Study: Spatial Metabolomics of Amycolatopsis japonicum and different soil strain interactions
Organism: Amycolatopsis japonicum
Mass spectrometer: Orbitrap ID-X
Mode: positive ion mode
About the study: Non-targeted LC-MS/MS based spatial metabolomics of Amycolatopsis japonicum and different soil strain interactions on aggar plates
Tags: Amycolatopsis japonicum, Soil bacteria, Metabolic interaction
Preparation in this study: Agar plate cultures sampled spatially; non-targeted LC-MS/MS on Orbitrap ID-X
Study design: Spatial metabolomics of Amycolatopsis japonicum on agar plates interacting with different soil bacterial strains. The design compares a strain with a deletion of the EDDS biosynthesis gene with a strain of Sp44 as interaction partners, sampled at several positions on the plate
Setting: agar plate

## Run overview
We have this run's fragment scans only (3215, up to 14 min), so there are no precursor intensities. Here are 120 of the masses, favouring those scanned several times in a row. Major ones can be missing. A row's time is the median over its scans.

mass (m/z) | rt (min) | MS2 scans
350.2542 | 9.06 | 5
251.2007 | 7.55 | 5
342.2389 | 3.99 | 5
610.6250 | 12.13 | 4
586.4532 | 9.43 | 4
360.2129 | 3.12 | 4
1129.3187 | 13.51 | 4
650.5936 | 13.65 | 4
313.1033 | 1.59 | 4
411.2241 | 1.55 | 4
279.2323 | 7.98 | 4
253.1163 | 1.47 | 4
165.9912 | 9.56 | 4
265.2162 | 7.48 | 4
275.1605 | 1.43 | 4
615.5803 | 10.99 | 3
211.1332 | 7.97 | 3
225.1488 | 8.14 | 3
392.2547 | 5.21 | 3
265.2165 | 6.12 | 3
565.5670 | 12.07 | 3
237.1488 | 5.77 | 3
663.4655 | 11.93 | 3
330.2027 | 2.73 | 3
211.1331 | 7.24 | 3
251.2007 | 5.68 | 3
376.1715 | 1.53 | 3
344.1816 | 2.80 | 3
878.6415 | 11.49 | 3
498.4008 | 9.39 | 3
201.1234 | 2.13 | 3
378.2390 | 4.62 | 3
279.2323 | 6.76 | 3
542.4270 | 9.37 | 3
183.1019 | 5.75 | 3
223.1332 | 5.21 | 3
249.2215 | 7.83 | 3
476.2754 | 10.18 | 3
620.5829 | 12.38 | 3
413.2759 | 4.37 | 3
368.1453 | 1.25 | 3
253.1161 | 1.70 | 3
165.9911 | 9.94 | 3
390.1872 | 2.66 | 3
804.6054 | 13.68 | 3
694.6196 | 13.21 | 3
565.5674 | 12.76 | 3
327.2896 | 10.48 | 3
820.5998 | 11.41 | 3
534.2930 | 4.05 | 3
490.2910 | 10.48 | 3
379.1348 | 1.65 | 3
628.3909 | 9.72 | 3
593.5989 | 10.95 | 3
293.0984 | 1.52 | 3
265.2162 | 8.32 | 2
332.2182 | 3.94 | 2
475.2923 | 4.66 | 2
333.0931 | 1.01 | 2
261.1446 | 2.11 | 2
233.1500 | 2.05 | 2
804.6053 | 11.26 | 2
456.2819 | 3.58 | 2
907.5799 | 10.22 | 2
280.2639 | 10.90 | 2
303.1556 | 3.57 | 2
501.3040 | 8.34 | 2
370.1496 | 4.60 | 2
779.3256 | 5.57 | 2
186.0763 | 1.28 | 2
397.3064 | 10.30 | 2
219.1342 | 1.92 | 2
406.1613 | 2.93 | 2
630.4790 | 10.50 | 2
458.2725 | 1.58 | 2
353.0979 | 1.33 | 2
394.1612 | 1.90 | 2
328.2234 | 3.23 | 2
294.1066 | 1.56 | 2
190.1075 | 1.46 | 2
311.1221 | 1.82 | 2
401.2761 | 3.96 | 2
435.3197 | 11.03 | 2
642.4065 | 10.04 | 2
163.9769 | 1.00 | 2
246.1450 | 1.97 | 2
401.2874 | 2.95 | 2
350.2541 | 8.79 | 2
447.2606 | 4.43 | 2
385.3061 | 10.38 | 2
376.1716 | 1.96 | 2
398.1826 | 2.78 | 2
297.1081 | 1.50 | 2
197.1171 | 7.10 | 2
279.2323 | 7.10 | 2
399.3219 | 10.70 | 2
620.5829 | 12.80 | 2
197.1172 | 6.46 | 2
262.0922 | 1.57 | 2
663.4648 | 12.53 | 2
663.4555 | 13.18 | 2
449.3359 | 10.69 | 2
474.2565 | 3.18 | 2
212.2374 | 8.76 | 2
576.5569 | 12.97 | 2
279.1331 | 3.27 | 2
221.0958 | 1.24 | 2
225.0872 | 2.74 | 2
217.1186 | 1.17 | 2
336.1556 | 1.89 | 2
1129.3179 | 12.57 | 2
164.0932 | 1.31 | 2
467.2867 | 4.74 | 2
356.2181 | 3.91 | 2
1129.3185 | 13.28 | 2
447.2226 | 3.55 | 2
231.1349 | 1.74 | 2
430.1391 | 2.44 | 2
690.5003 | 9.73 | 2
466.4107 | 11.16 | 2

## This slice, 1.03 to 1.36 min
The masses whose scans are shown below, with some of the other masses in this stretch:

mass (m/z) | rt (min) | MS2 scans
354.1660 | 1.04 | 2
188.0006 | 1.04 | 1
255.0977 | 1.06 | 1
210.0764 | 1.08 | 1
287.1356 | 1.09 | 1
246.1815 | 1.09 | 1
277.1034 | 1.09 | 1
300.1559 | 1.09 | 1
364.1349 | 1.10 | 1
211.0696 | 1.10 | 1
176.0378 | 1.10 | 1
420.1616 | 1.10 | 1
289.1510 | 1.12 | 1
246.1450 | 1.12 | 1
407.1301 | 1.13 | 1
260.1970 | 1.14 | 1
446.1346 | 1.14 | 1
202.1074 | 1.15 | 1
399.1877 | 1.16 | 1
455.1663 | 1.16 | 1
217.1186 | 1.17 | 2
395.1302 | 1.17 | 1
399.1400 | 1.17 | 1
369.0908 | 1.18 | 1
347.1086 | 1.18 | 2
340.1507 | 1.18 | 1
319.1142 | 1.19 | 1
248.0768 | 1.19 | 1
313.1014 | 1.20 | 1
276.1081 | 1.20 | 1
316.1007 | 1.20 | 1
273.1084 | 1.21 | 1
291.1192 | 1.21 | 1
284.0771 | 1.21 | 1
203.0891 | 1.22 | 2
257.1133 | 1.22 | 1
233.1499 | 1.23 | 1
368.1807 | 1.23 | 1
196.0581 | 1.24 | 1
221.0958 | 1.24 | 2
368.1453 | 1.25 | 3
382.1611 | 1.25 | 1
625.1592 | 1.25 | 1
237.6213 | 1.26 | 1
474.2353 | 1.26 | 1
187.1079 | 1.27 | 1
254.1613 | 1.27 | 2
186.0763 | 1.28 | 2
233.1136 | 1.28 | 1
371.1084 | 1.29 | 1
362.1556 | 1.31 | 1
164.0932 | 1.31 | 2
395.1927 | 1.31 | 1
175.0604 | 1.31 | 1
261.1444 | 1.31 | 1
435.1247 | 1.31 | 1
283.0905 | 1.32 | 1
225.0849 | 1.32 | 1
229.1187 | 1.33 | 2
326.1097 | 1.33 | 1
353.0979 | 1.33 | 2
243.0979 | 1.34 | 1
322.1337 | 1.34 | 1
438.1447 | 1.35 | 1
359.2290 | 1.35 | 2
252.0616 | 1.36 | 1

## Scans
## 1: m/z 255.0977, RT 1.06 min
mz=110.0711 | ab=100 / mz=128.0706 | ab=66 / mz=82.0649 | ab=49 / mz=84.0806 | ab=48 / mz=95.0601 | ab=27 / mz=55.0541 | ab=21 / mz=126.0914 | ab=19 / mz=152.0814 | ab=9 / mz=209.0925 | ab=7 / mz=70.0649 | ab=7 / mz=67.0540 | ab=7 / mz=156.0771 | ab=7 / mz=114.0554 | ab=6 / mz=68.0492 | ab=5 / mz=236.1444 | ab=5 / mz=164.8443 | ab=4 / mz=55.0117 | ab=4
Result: Best ion formula, uncertain: C11H15N2O5+. This scan alone may not settle the call. (p = 0.86).
Peak assignments:
- m/z 55.0541 C4H7+
- m/z 67.0540 C5H7+
- m/z 68.0492 C4H6N+
- m/z 70.0649 C4H8N+
- m/z 82.0649 C5H8N+
- m/z 84.0806 C5H10N+
- m/z 95.0601 C5H7N2+
- m/z 114.0554 C5H8NO2+
- m/z 126.0914 C7H12NO+
- m/z 128.0706 C6H10NO2+
- m/z 209.0925 C10H13N2O3+

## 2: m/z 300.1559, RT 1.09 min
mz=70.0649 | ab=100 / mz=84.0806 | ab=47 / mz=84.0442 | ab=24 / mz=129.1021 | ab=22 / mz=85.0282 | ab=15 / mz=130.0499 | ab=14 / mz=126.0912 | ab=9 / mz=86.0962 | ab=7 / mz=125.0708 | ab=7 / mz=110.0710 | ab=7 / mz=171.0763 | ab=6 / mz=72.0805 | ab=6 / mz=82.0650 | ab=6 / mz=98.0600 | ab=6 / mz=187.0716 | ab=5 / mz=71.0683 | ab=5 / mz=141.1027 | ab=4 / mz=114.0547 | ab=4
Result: Tentative formulas, best first: C13H22N3O5+, score 0.68. The first would be C13H21N3O5 as [M+H]+. If C13H22N3O5+: assigned product ions: 187.0716 C7H11N2O4+, 171.0763 C7H11N2O3+, 141.1027 C7H13N2O+, 130.0499 C5H8NO3+, 129.1021 C6H13N2O+, 126.0912 C7H12NO+, 125.0708 C6H9N2O+, 114.0547 C5H8NO2+, 110.0710 C5H8N3+, 98.0600 C5H8NO+, 86.0962 C5H12N+, 85.0282 C4H5O2+, 84.0806 C5H10N+, 84.0442 C4H6NO+, 82.0650 C5H8N+, 72.0805 C4H10N+, 70.0649 C4H8N+.

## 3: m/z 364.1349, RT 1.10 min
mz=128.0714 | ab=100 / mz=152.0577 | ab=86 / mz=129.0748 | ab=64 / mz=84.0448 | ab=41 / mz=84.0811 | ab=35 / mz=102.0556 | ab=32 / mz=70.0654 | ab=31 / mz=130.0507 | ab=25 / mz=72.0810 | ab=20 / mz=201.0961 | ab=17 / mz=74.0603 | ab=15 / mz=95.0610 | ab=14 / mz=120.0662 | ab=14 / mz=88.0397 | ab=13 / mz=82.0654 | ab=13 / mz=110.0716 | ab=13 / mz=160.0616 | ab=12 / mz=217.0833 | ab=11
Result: Low-mass fragments fit 160.0616 C7H6N5+, 102.0556 C4H8NO2+, 95.0610 C5H7N2+, 88.0397 C3H6NO2+, 84.0811 C5H10N+, 84.0448 C4H6NO+, 82.0654 C5H8N+, 74.0603 C3H8NO+, 72.0810 C4H10N+, 70.0654 C4H8N+. Possible markers: 84.0811 (lysine or pipecolate immonium), 84.0448 (glutamate or glutamine fragment), 70.0654 (proline immonium).

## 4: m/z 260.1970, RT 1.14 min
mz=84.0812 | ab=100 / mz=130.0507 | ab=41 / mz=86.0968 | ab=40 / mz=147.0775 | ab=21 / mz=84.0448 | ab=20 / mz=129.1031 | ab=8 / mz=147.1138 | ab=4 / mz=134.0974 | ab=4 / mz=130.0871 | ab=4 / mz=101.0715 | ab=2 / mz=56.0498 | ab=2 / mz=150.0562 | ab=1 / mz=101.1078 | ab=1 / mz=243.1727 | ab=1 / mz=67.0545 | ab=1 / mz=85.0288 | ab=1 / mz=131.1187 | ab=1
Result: Ion C12H26N3O3+, likely [M+H]+ of C12H25N3O3; structure open. (p = 1.00).
Ranked candidates for C12H25N3O3 [M+H]+:
- 9% Lysyl-Isoleucine, CCC(C)C(NC(=O)C(N)CCCCN)C(=O)O
- 5% isoleucyl-lysine, CCC(C)C(N)C(=O)NC(CCCCN)C(=O)O
- 5% H-Lys-Leu-OH, CC(C)CC(NC(=O)C(N)CCCCN)C(=O)O
- 3% 6-amino-2-(2-aminohexanoylamino)hexanoic acid, CCCCC(N)C(=O)NC(CCCCN)C(=O)O
- 78% none of these
Peak assignments:
- m/z 84.0448 C4H6NO+
- m/z 84.0812 C5H10N+
- m/z 86.0968 C5H12N+
- m/z 129.1031 C6H13N2O+
- m/z 130.0507 C5H8NO3+

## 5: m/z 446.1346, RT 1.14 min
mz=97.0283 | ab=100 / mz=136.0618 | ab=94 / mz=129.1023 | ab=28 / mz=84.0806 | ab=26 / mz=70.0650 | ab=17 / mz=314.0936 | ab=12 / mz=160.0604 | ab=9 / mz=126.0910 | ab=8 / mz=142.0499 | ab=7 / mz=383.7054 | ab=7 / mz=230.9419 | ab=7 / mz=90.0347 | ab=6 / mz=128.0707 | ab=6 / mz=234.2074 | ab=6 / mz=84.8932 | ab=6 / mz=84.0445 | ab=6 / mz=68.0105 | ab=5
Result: Low-mass fragments fit 160.0604 C6H10NO4+, 142.0499 C6H8NO3+, 136.0618 C5H6N5+, 129.1023 C6H13N2O+, 128.0707 C6H10NO2+, 126.0910 C7H12NO+, 97.0283 C5H5O2+, 84.0806 C5H10N+, 84.0445 C4H6NO+, 70.0650 C4H8N+. Possible markers: 136.0618 (protonated adenine), 84.0806 (lysine or pipecolate immonium), 70.0650 (proline immonium).

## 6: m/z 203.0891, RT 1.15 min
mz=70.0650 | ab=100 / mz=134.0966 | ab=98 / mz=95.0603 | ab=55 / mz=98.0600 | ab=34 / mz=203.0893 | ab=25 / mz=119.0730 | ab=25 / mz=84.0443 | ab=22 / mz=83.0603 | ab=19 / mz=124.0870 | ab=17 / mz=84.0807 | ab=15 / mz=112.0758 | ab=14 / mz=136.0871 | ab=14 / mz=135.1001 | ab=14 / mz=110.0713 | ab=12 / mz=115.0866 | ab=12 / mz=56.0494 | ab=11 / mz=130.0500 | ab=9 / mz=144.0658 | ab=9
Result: Low-mass fragments fit 144.0658 C6H10NO3+, 136.0871 C7H10N3+, 130.0500 C5H8NO3+, 124.0870 C6H10N3+, 112.0758 C6H10NO+, 110.0713 C5H8N3+, 98.0600 C5H8NO+, 95.0603 C5H7N2+, 84.0807 C5H10N+, 84.0443 C4H6NO+, 83.0603 C4H7N2+, 70.0650 C4H8N+, 56.0494 C3H6N+. Possible markers: 84.0443 (glutamate or glutamine fragment), 70.0650 (proline immonium).

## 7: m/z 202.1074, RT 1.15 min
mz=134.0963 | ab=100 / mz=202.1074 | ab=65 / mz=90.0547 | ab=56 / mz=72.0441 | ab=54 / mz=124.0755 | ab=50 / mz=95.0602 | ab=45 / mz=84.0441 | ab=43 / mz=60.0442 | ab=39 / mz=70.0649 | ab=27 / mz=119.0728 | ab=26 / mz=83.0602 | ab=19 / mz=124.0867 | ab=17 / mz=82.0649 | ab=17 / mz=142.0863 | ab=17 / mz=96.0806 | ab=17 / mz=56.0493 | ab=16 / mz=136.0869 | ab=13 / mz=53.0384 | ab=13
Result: Ion formula C9H16NO4+; adduct and structure open. (p = 0.99).
Peak assignments:
- m/z 53.0384 C4H5+
- m/z 56.0493 C3H6N+
- m/z 60.0442 C2H6NO+
- m/z 70.0649 C4H8N+
- m/z 72.0441 C3H6NO+
- m/z 82.0649 C5H8N+
- m/z 84.0441 C4H6NO+
- m/z 90.0547 C3H8NO2+
- m/z 96.0806 C6H10N+
- m/z 119.0728 C8H9N+•
- m/z 124.0755 C7H10NO+
- m/z 142.0863 C7H12NO2+
- m/z 202.1074 C9H16NO4+ precursor

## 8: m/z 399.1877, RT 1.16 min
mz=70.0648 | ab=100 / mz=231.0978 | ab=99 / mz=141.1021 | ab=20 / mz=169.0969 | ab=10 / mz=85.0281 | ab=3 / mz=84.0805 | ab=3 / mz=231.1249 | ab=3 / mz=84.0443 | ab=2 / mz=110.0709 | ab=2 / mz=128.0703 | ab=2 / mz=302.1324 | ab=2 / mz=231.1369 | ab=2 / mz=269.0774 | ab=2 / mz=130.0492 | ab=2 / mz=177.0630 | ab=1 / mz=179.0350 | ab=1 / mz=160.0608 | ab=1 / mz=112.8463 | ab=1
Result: Ion C17H27N4O7+, likely [M+H]+ of C17H26N4O7; structure open. (p = 0.81).
Ranked candidates for C17H26N4O7 [M+H]+:
- 9% CC(NC(=O)C1CCCN1)C(=O)N1CCCC1C(=O)NC(CC(=O)O)C(=O)O (in silico)
- 8% CC(N)C(=O)N1CCCC1C(=O)N1CCCC1C(=O)NC(CC(=O)O)C(=O)O (in silico)
- 83% none of these
Peak assignments:
- m/z 70.0648 C4H8N+
- m/z 141.1021 C7H13N2O+
- m/z 169.0969 C8H13N2O2+
- m/z 231.0978 C9H15N2O5+

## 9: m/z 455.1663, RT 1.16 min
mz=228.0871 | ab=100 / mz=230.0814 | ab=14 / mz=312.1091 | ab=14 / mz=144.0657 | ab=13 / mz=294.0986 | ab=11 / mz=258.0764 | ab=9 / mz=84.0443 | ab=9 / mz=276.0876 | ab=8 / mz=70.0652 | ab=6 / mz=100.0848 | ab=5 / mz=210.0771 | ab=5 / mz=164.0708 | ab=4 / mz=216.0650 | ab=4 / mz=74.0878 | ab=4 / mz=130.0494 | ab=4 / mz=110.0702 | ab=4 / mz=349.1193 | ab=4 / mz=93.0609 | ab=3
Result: The ion at 228.0871 would be the monomer if this is a proton-bound dimer. Tentative formulas, best first: C20H27N2O10+, score 0.69. The first would be C20H26N2O10 as [M+H]+. If C20H27N2O10+: assigned ions: 276.0876 C14H14NO5+, 258.0764 C14H12NO4+, 230.0814 C13H12NO3+, 228.0871 C10H14NO5+, 216.0650 C12H10NO3+, 164.0708 C9H10NO2+, 144.0657 C6H10NO3+, 84.0443 C4H6NO+, 70.0652 C4H8N+.

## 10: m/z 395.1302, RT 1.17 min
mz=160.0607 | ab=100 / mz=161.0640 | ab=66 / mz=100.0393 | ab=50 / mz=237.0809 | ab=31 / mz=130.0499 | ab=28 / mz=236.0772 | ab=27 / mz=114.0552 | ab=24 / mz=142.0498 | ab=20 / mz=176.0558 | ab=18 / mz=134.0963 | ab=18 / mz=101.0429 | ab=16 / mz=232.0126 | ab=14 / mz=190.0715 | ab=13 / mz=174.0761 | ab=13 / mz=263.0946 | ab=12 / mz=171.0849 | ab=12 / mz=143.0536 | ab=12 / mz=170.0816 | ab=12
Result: Ion C14H23N2O11+, likely [M+H]+ of C14H22N2O11; structure open. (p = 0.87). Class: Carboxylic acids and derivatives. This scan alone may not settle the call.
Peak assignments:
- m/z 100.0393 C4H6NO2+
- m/z 114.0552 C5H8NO2+
- m/z 130.0499 C5H8NO3+
- m/z 134.0963 C9H12N+
- m/z 142.0498 C6H8NO3+
- m/z 160.0607 C6H10NO4+
- m/z 170.0816 C8H12NO3+
- m/z 174.0761 C7H12NO4+
- m/z 176.0558 C6H10NO5+
- m/z 190.0715 C7H12NO5+
- m/z 236.0772 C8H14NO7+

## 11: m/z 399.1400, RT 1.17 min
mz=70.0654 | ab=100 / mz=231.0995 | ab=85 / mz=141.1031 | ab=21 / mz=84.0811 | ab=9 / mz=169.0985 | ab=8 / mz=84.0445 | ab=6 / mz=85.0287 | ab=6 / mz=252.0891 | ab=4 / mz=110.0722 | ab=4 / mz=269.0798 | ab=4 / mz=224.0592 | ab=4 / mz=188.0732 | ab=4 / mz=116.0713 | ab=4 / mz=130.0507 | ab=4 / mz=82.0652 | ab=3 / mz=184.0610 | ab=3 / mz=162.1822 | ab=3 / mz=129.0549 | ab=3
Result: Low-mass fragments fit 85.0287 C4H5O2+, 84.0811 C5H10N+, 84.0445 C4H6NO+, 70.0654 C4H8N+. Possible markers: 70.0654 (proline immonium).

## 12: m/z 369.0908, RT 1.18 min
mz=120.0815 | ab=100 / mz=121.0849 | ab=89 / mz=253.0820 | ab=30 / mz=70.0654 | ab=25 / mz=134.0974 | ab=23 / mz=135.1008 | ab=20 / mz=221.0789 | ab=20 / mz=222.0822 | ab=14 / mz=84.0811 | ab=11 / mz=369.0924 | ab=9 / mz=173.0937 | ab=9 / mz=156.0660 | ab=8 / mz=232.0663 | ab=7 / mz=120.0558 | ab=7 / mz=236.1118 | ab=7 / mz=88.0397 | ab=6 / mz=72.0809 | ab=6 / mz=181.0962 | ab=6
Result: Low-mass fragments fit 156.0660 C7H10NO3+, 135.1008 C6H15O3+, 120.0558 C6H6N3+, 88.0397 C3H6NO2+, 84.0811 C5H10N+, 72.0809 C4H10N+, 70.0654 C4H8N+. Possible markers: 70.0654 (proline immonium).

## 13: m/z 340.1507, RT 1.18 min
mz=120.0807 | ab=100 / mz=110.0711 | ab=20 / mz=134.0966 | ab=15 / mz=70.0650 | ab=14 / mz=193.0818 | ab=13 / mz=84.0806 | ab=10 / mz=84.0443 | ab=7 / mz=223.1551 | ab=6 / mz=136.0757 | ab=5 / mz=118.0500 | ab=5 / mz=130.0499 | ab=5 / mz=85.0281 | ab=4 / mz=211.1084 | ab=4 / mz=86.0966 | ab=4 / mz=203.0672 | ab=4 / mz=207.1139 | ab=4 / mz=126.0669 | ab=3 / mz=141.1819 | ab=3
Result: [M+H]+ of C15H21N3O6; a weak lead is Phe-Ser-Ser, NC(Cc1ccccc1)C(=O)NC(CO)C(=O)NC(CO)C(=O)O or something close to it. (p = 0.62).
Peak assignments:
- m/z 70.0650 C4H8N+
- m/z 84.0443 C4H6NO+
- m/z 84.0806 C5H10N+
- m/z 85.0281 C4H5O2+
- m/z 86.0966 C5H12N+
- m/z 110.0711 C5H8N3+
- m/z 118.0500 C4H8NO3+
- m/z 120.0807 C8H10N+
- m/z 130.0499 C5H8NO3+
- m/z 134.0966 C9H12N+
- m/z 136.0757 C8H10NO+
- m/z 193.0818 C6H13N2O5+
- m/z 211.1084 C10H15N2O3+

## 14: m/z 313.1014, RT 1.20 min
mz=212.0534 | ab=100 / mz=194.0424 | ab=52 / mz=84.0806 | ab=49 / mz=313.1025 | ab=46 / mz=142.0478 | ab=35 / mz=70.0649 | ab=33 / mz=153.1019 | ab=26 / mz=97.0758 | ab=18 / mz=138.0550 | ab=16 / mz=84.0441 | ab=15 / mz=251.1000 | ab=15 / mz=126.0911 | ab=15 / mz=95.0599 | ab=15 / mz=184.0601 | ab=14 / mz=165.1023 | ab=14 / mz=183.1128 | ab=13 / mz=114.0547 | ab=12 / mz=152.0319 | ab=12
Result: Tentative formulas, best first: C11H18N2NaO7+, score 0.31. Low-mass fragments fit 165.1023 C9H13N2O+, 153.1019 C8H13N2O+, 138.0550 C7H8NO2+, 126.0911 C7H12NO+, 114.0547 C5H8NO2+, 97.0758 C5H9N2+, 95.0599 C5H7N2+, 84.0806 C5H10N+, 84.0441 C4H6NO+, 70.0649 C4H8N+. Possible markers: 84.0806 (lysine or pipecolate immonium), 84.0441 (glutamate or glutamine fragment), 70.0649 (proline immonium).

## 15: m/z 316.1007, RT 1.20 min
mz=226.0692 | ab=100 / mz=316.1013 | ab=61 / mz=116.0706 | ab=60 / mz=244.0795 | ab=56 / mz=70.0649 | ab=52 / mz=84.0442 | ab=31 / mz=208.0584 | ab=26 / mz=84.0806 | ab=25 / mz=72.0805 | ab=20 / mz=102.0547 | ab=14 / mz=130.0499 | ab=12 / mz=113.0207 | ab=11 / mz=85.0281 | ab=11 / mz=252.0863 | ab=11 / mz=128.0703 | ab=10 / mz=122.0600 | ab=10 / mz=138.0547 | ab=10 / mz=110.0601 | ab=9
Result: [M+Na]+ of C11H19NO8; a weak lead is N-Acetylmuramic Acid, CC(=O)NC1C(O)OC(CO)C(O)C1OC(C)C(=O)O or something close to it. (p = 0.69). Class: Organooxygen compounds.
Ranked candidates for C11H19NO8 [M+Na]+:
- 25% N-Acetylmuramic Acid, CC(=O)NC1C(O)OC(CO)C(O)C1OC(C)C(=O)O
- 75% none of these
Peak assignments:
- m/z 70.0649 C4H8N+
- m/z 72.0805 C4H10N+
- m/z 84.0442 C4H6NO+
- m/z 84.0806 C5H10N+
- m/z 85.0281 C4H5O2+
- m/z 102.0547 C4H8NO2+
- m/z 110.0601 C6H8NO+
- m/z 113.0207 C3H6NaO3+
- m/z 116.0706 C5H10NO2+
- m/z 122.0600 C7H8NO+
- m/z 128.0703 C6H10NO2+
- m/z 130.0499 C5H8NO3+
- m/z 138.0547 C7H8NO2+
- m/z 208.0584 C8H11NNaO4+
- m/z 226.0692 C8H13NNaO5+
- m/z 244.0795 C8H15NNaO6+
- m/z 316.1013 C11H19NNaO8+ precursor

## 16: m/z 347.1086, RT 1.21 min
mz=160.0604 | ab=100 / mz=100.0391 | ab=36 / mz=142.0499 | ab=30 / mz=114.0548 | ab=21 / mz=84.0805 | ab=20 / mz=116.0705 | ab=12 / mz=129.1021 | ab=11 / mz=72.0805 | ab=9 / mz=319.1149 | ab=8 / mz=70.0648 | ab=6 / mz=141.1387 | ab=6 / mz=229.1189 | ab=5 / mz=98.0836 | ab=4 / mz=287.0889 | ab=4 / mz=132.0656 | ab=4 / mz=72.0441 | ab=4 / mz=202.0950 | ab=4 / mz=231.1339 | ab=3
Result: Best ion formula, uncertain: C13H19N2O9+. (p = 0.56).
Peak assignments:
- m/z 70.0648 C4H8N+
- m/z 72.0805 C4H10N+
- m/z 84.0805 C5H10N+
- m/z 100.0391 C4H6NO2+
- m/z 114.0548 C5H8NO2+
- m/z 116.0705 C5H10NO2+
- m/z 129.1021 C6H13N2O+
- m/z 132.0656 C5H10NO3+
- m/z 142.0499 C6H8NO3+
- m/z 160.0604 C6H10NO4+
- m/z 229.1189 C10H17N2O4+

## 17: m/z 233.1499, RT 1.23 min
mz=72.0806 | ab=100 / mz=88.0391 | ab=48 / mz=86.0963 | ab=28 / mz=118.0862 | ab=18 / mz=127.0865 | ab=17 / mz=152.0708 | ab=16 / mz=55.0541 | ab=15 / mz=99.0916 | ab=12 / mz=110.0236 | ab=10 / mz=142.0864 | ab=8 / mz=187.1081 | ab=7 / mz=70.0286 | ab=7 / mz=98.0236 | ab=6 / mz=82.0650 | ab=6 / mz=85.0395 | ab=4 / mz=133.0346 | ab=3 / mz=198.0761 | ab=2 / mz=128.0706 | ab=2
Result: Ion C10H21N2O4+, likely [M+H]+ of C10H20N2O4; structure open. (p = 0.87). Class: Carboxylic acids and derivatives.
Peak assignments:
- m/z 55.0541 C4H7+
- m/z 70.0286 C3H4NO+
- m/z 72.0806 C4H10N+
- m/z 82.0650 C5H8N+
- m/z 85.0395 C3H5N2O+
- m/z 86.0963 C5H12N+
- m/z 88.0391 C3H6NO2+
- m/z 98.0236 C4H4NO2+
- m/z 99.0916 C5H11N2+
- m/z 110.0236 C5H4NO2+
- m/z 118.0862 C5H12NO2+
- m/z 127.0865 C6H11N2O+
- m/z 142.0864 C7H12NO2+
- m/z 152.0708 C8H10NO2+
- m/z 187.1081 C8H15N2O3+

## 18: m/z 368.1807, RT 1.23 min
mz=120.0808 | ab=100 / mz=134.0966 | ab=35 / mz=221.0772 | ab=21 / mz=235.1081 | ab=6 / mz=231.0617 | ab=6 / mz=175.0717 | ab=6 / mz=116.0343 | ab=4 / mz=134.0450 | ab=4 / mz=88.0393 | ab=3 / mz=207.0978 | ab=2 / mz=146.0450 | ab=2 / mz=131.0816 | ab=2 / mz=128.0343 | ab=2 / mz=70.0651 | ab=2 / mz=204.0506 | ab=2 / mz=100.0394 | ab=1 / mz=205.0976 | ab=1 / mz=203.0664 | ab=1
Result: Low-mass fragments fit 134.0966 C9H12N+, 120.0808 C8H10N+. Possible markers: 120.0808 (phenylalanine immonium).

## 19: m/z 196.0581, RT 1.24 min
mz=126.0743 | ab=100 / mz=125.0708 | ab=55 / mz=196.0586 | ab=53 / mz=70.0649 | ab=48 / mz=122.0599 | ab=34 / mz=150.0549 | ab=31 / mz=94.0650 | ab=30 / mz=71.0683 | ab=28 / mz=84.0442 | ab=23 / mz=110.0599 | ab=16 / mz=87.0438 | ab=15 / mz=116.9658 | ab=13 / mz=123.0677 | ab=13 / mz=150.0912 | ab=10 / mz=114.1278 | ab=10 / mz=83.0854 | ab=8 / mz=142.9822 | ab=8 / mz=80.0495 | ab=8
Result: Ion formula C7H11NNaO4+; adduct and structure open. This ion alone may not settle the call.

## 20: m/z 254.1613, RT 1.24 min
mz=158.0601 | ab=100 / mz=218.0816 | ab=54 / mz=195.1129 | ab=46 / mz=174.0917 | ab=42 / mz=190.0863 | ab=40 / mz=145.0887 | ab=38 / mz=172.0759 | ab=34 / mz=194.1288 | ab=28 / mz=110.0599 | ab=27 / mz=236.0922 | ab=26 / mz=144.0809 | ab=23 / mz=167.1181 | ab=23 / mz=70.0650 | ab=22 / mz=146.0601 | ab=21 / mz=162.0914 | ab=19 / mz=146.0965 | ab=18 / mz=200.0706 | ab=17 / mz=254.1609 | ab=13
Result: Best ion formula, uncertain: C11H20N5O2+. This scan alone may not settle the call.

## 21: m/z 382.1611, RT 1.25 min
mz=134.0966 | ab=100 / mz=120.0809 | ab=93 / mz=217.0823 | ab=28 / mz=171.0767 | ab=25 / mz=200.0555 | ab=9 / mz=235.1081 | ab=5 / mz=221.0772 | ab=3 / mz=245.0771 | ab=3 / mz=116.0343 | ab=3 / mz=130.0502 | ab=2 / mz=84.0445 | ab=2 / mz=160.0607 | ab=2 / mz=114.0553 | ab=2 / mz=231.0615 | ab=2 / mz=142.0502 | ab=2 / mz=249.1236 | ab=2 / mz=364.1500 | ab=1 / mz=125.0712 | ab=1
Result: Ion C17H24N3O7+, likely [M+H]+ of C17H23N3O7; structure open. (p = 0.99). Class: Carboxylic acids and derivatives.
Ranked candidates for C17H23N3O7 [M+H]+:
- 7% Phe-Glu-Ser, NC(Cc1ccccc1)C(=O)NC(CCC(=O)O)C(=O)NC(CO)C(=O)O
- 6% Phe-Ser-Glu, NC(Cc1ccccc1)C(=O)NC(CO)C(=O)NC(CCC(=O)O)C(=O)O
- 4% NC(Cc1ccccc1)C(=O)NC(CNC(CCC(=O)O)C(=O)O)C(=O)O (in silico)
- 83% none of these
Peak assignments:
- m/z 120.0809 C8H10N+
- m/z 134.0966 C9H12N+
- m/z 171.0767 C7H11N2O3+
- m/z 200.0555 C8H10NO5+
- m/z 217.0823 C8H13N2O5+
- m/z 235.1081 C12H15N2O3+

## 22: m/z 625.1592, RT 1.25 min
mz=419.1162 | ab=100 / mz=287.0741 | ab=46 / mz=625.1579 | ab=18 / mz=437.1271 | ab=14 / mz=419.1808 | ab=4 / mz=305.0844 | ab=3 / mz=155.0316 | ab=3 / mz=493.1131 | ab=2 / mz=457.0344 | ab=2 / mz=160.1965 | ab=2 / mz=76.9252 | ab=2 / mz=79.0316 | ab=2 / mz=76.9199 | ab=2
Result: Ion C22H34NaO19+, likely [M+Na]+ of C22H34O19; structure open. (p = 0.82). Class: Organooxygen compounds.
Ranked candidates for C22H34O19 [M+Na]+:
- 46% Ribocitrin, O=C(O)CCC(CC(=O)O)(OC1OC(CO)C(OC2OC(CO)C(O)C2OC2OC(CO)C(O)C2O)C1O)C(=O)O
- 18% O=C(O)CCC(CC(=O)O)(OC1OC(CO)C(OC2OC(CO)C(O)C2O)C1OC1OC(CO)C(O)C1O)C(=O)O
- 36% none of these
Peak assignments:
- m/z 287.0741 C10H16NaO8+
- m/z 419.1162 C15H24NaO12+
- m/z 625.1579 C22H34NaO19+ precursor

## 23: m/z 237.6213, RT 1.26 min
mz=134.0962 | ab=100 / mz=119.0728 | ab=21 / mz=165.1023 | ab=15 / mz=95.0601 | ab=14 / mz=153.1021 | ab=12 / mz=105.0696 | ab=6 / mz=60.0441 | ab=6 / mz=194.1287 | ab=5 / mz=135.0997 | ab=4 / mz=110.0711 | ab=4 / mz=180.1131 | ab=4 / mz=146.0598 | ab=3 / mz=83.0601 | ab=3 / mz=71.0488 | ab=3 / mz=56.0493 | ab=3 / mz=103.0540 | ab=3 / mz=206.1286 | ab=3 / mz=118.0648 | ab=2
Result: No confident match or formula.

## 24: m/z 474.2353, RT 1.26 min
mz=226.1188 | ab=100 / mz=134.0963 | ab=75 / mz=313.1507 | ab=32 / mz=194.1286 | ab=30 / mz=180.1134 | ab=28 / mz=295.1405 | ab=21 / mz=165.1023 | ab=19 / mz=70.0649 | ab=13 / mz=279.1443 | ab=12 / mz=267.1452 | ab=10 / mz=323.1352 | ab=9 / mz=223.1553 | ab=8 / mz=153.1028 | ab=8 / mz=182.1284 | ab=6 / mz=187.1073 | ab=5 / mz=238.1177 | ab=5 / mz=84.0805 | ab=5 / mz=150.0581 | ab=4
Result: Ion C23H32N5O6+, likely [M+H]+ of C23H31N5O6; structure open. (p = 0.75). Class: Carboxylic acids and derivatives.
Peak assignments:
- m/z 70.0649 C4H8N+
- m/z 84.0805 C5H10N+
- m/z 134.0963 C9H12N+
- m/z 153.1028 C8H13N2O+
- m/z 165.1023 C9H13N2O+
- m/z 180.1134 C9H14N3O+
- m/z 182.1284 C9H16N3O+
- m/z 187.1073 C8H15N2O3+
- m/z 194.1286 C10H16N3O+
- m/z 223.1553 C11H19N4O+
- m/z 226.1188 C10H16N3O3+
- m/z 238.1177 C11H16N3O3+
- m/z 267.1452 C12H19N4O3+
- m/z 279.1443 C13H19N4O3+
- m/z 295.1405 C13H19N4O4+
- m/z 313.1507 C13H21N4O5+
- m/z 323.1352 C14H19N4O5+

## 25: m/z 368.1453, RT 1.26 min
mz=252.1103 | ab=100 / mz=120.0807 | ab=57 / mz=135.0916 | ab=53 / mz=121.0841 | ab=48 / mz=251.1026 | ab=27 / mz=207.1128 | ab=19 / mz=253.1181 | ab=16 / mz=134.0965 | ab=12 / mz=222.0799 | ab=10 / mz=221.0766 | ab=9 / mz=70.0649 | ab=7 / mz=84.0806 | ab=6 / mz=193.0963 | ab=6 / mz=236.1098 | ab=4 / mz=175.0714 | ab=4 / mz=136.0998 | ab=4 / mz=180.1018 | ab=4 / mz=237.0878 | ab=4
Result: Ion C16H22N3O7+, likely [M+H]+ of C16H21N3O7; structure open. (p = 0.92). Class: Carboxylic acids and derivatives. This scan alone may not settle the call.
Ranked candidates for C16H21N3O7 [M+H]+:
- 6% Phe-Ser-Asp, NC(Cc1ccccc1)C(=O)NC(CO)C(=O)NC(CC(=O)O)C(=O)O
- 4% NC(Cc1ccccc1)C(=O)NC(CNC(CC(=O)O)C(=O)O)C(=O)O (in silico)
- 90% none of these
Peak assignments:
- m/z 70.0649 C4H8N+
- m/z 84.0806 C5H10N+
- m/z 120.0807 C8H10N+
- m/z 134.0965 C9H12N+
- m/z 135.0916 C8H11N2+
- m/z 193.0963 C10H13N2O2+
- m/z 207.1128 C11H15N2O2+
- m/z 221.0766 C7H13N2O6+
- m/z 251.1026 C12H15N2O4+
- m/z 252.1103 C12H16N2O4+•
- m/z 253.1181 C12H17N2O4+

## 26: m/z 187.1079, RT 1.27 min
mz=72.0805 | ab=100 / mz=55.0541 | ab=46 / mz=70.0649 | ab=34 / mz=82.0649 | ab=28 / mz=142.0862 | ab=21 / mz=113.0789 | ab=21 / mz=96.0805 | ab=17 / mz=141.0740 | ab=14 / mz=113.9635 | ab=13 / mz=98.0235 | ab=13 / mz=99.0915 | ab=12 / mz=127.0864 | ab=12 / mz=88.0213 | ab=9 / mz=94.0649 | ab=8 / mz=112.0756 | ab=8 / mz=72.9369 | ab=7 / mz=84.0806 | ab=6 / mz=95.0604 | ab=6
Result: Ion formula C8H15N2O3+; adduct and structure open. (p = 1.00). Class: Carboxylic acids and derivatives. Possibly formed in the source.
Peak assignments:
- m/z 55.0541 C4H7+
- m/z 70.0649 C4H8N+
- m/z 72.0805 C4H10N+
- m/z 82.0649 C5H8N+
- m/z 84.0806 C5H10N+
- m/z 94.0649 C6H8N+
- m/z 95.0604 C5H7N2+
- m/z 96.0805 C6H10N+
- m/z 98.0235 C4H4NO2+
- m/z 99.0915 C5H11N2+
- m/z 112.0756 C6H10NO+
- m/z 127.0864 C6H11N2O+
- m/z 142.0862 C7H12NO2+

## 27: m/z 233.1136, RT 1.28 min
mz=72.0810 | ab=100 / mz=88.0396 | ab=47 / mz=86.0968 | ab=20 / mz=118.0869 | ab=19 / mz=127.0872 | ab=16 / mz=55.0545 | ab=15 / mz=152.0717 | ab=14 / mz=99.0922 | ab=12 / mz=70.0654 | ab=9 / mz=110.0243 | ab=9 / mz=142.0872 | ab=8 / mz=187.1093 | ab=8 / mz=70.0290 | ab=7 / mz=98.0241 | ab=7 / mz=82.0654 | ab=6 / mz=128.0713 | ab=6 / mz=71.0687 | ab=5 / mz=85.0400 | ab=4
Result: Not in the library, but it fragments like aspartylleucine (CC(C)CC(NC(=O)C(N)CC(=O)O)C(=O)O) offset by -14.0157 = -CH2. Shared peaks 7, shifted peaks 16. Formula C9H16N2O5, [M+H]+. The link is tentative.
Peak assignments:
- m/z 55.0545 C4H7+
- m/z 70.0290 C3H4NO+
- m/z 70.0654 C4H8N+
- m/z 72.0810 C4H10N+
- m/z 85.0400 C3H5N2O+
- m/z 86.0968 C5H12N+
- m/z 88.0396 C3H6NO2+
- m/z 98.0241 C4H4NO2+
- m/z 99.0922 C5H11N2+
- m/z 110.0243 C5H4NO2+
- m/z 118.0869 C5H12NO2+
- m/z 127.0872 C6H11N2O+

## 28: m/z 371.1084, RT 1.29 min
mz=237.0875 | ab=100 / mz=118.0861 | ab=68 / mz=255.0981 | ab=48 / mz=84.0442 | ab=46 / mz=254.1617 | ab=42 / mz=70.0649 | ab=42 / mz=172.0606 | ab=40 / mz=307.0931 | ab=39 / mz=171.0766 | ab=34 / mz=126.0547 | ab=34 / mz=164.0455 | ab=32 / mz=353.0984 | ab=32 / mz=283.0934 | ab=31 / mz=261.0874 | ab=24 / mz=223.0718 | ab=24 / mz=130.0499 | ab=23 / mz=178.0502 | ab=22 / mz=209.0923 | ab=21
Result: Ion C15H19N2O9+, likely [M+H]+ of C15H18N2O9; structure open. (p = 0.84).
Peak assignments:
- m/z 70.0649 C4H8N+
- m/z 84.0442 C4H6NO+
- m/z 118.0861 C5H12NO2+
- m/z 126.0547 C6H8NO2+
- m/z 130.0499 C5H8NO3+
- m/z 171.0766 C7H11N2O3+
- m/z 172.0606 C7H10NO4+
- m/z 178.0502 C9H8NO3+
- m/z 209.0923 C10H13N2O3+
- m/z 223.0718 C10H11N2O4+
- m/z 237.0875 C11H13N2O4+
- m/z 255.0981 C11H15N2O5+
- m/z 261.0874 C13H13N2O4+
- m/z 283.0934 C12H15N2O6+
- m/z 307.0931 C14H15N2O6+
- m/z 353.0984 C15H17N2O8+

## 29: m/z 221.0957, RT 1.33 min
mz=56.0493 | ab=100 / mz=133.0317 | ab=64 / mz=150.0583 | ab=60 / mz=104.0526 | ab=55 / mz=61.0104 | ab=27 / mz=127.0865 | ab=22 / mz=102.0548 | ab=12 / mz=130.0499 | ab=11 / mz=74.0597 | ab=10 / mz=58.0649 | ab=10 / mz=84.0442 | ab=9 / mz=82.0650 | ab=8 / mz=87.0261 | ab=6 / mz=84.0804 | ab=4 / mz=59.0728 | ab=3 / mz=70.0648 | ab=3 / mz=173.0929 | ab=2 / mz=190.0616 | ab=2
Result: Likely Alanyl-methionine, CSCCC(NC(=O)C(C)N)C(=O)O or a close isomer (C8H16N2O3S, [M+H]+). (p = 0.75). Class: Carboxylic acids and derivatives.
Peak assignments:
- m/z 56.0493 C3H6N+
- m/z 58.0649 C3H8N+
- m/z 61.0104 C2H5S+
- m/z 74.0597 C3H8NO+
- m/z 82.0650 C5H8N+
- m/z 84.0442 C4H6NO+
- m/z 84.0804 C5H10N+
- m/z 87.0261 C4H7S+
- m/z 102.0548 C4H8NO2+
- m/z 104.0526 C4H10NS+
- m/z 127.0865 C6H11N2O+
- m/z 130.0499 C5H8NO3+
- m/z 133.0317 C5H9O2S+
- m/z 150.0583 C5H12NO2S+

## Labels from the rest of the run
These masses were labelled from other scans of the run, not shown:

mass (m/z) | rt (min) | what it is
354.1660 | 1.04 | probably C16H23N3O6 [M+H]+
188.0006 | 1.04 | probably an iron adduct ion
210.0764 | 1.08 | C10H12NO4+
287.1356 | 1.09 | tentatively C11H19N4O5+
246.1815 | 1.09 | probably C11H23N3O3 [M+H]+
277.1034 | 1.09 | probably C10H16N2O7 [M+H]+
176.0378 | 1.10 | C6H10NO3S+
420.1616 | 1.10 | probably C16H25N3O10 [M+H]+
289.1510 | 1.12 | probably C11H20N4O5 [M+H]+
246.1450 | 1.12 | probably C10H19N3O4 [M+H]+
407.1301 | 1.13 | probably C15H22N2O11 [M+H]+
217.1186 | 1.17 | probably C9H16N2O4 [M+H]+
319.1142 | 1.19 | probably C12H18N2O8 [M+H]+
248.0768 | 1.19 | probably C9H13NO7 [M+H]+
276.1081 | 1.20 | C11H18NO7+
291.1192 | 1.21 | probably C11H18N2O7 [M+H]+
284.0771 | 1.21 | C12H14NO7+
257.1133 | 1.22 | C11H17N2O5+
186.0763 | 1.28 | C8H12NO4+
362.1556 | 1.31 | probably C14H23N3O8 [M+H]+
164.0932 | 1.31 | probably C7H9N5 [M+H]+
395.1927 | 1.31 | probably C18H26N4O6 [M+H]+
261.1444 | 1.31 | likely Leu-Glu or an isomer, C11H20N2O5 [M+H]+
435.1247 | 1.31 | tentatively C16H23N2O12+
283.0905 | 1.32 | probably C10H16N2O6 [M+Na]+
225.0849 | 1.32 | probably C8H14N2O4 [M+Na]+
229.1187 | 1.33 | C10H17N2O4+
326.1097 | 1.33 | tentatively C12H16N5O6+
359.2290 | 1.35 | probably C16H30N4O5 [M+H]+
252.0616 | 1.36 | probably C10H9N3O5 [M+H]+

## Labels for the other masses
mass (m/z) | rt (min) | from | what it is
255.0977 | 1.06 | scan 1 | tentatively C11H15N2O5+
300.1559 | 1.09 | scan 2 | unknown
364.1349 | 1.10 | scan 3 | unknown
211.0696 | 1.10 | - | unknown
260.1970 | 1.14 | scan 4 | probably C12H25N3O3 [M+H]+
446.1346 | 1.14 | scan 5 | unknown
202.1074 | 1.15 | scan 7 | C9H16NO4+
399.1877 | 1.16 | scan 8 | probably C17H26N4O7 [M+H]+
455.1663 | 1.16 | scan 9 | unknown
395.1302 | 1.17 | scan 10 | probably C14H22N2O11 [M+H]+
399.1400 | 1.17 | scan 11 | unknown
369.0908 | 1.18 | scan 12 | unknown
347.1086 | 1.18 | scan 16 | tentatively C13H19N2O9+
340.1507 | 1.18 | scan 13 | tentatively Phe-Ser-Ser or an isomer, C15H21N3O6 [M+H]+
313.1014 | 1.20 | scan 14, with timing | probably [M+Na]+ of the molecule that gives 291.1192 (C11H18N2O7)
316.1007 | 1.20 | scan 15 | tentatively N-Acetylmuramic Acid or an isomer, C11H19NO8 [M+Na]+
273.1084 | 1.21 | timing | probably [M+H-H2O]+ of the molecule that gives 291.1192 (C11H18N2O7)
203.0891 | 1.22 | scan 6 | unknown
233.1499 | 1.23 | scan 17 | probably C10H20N2O4 [M+H]+
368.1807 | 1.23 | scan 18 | unknown
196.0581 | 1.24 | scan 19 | probably C7H11NNaO4+
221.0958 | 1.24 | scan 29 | likely Alanyl-methionine or an isomer, C8H16N2O3S [M+H]+
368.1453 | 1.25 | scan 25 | probably C16H21N3O7 [M+H]+
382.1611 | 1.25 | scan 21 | probably C17H23N3O7 [M+H]+
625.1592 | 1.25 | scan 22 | probably C22H34O19 [M+Na]+
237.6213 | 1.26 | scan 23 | unknown
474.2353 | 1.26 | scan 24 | probably C23H31N5O6 [M+H]+
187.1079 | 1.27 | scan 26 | C8H15N2O3+
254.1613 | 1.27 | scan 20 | tentatively C11H20N5O2+
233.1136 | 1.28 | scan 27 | probably C9H16N2O5 [M+H]+
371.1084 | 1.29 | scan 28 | probably C15H18N2O9 [M+H]+
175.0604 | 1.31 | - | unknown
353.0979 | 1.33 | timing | probably [M+H-H2O]+ of the molecule that gives 371.1084 (C15H18N2O9)
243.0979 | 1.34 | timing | probably [M+H-H2O]+ of the molecule that gives 283.0905 (C10H16N2O6)
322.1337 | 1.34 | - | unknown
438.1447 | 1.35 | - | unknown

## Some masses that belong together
- At 1.21 min, 3 masses probably come from one molecule, C11H18N2O7: 291.1192 [M+H]+, 313.1014 [M+Na]+ and 273.1084 [M+H-H2O]+.
- At 1.29 min, 2 masses probably come from one molecule, C15H18N2O9: 371.1084 [M+H]+ and 353.0979 [M+H-H2O]+.
- At 1.32 min, 2 masses probably come from one molecule, C10H16N2O6: 283.0905 [M+Na]+ and 243.0979 [M+H-H2O]+.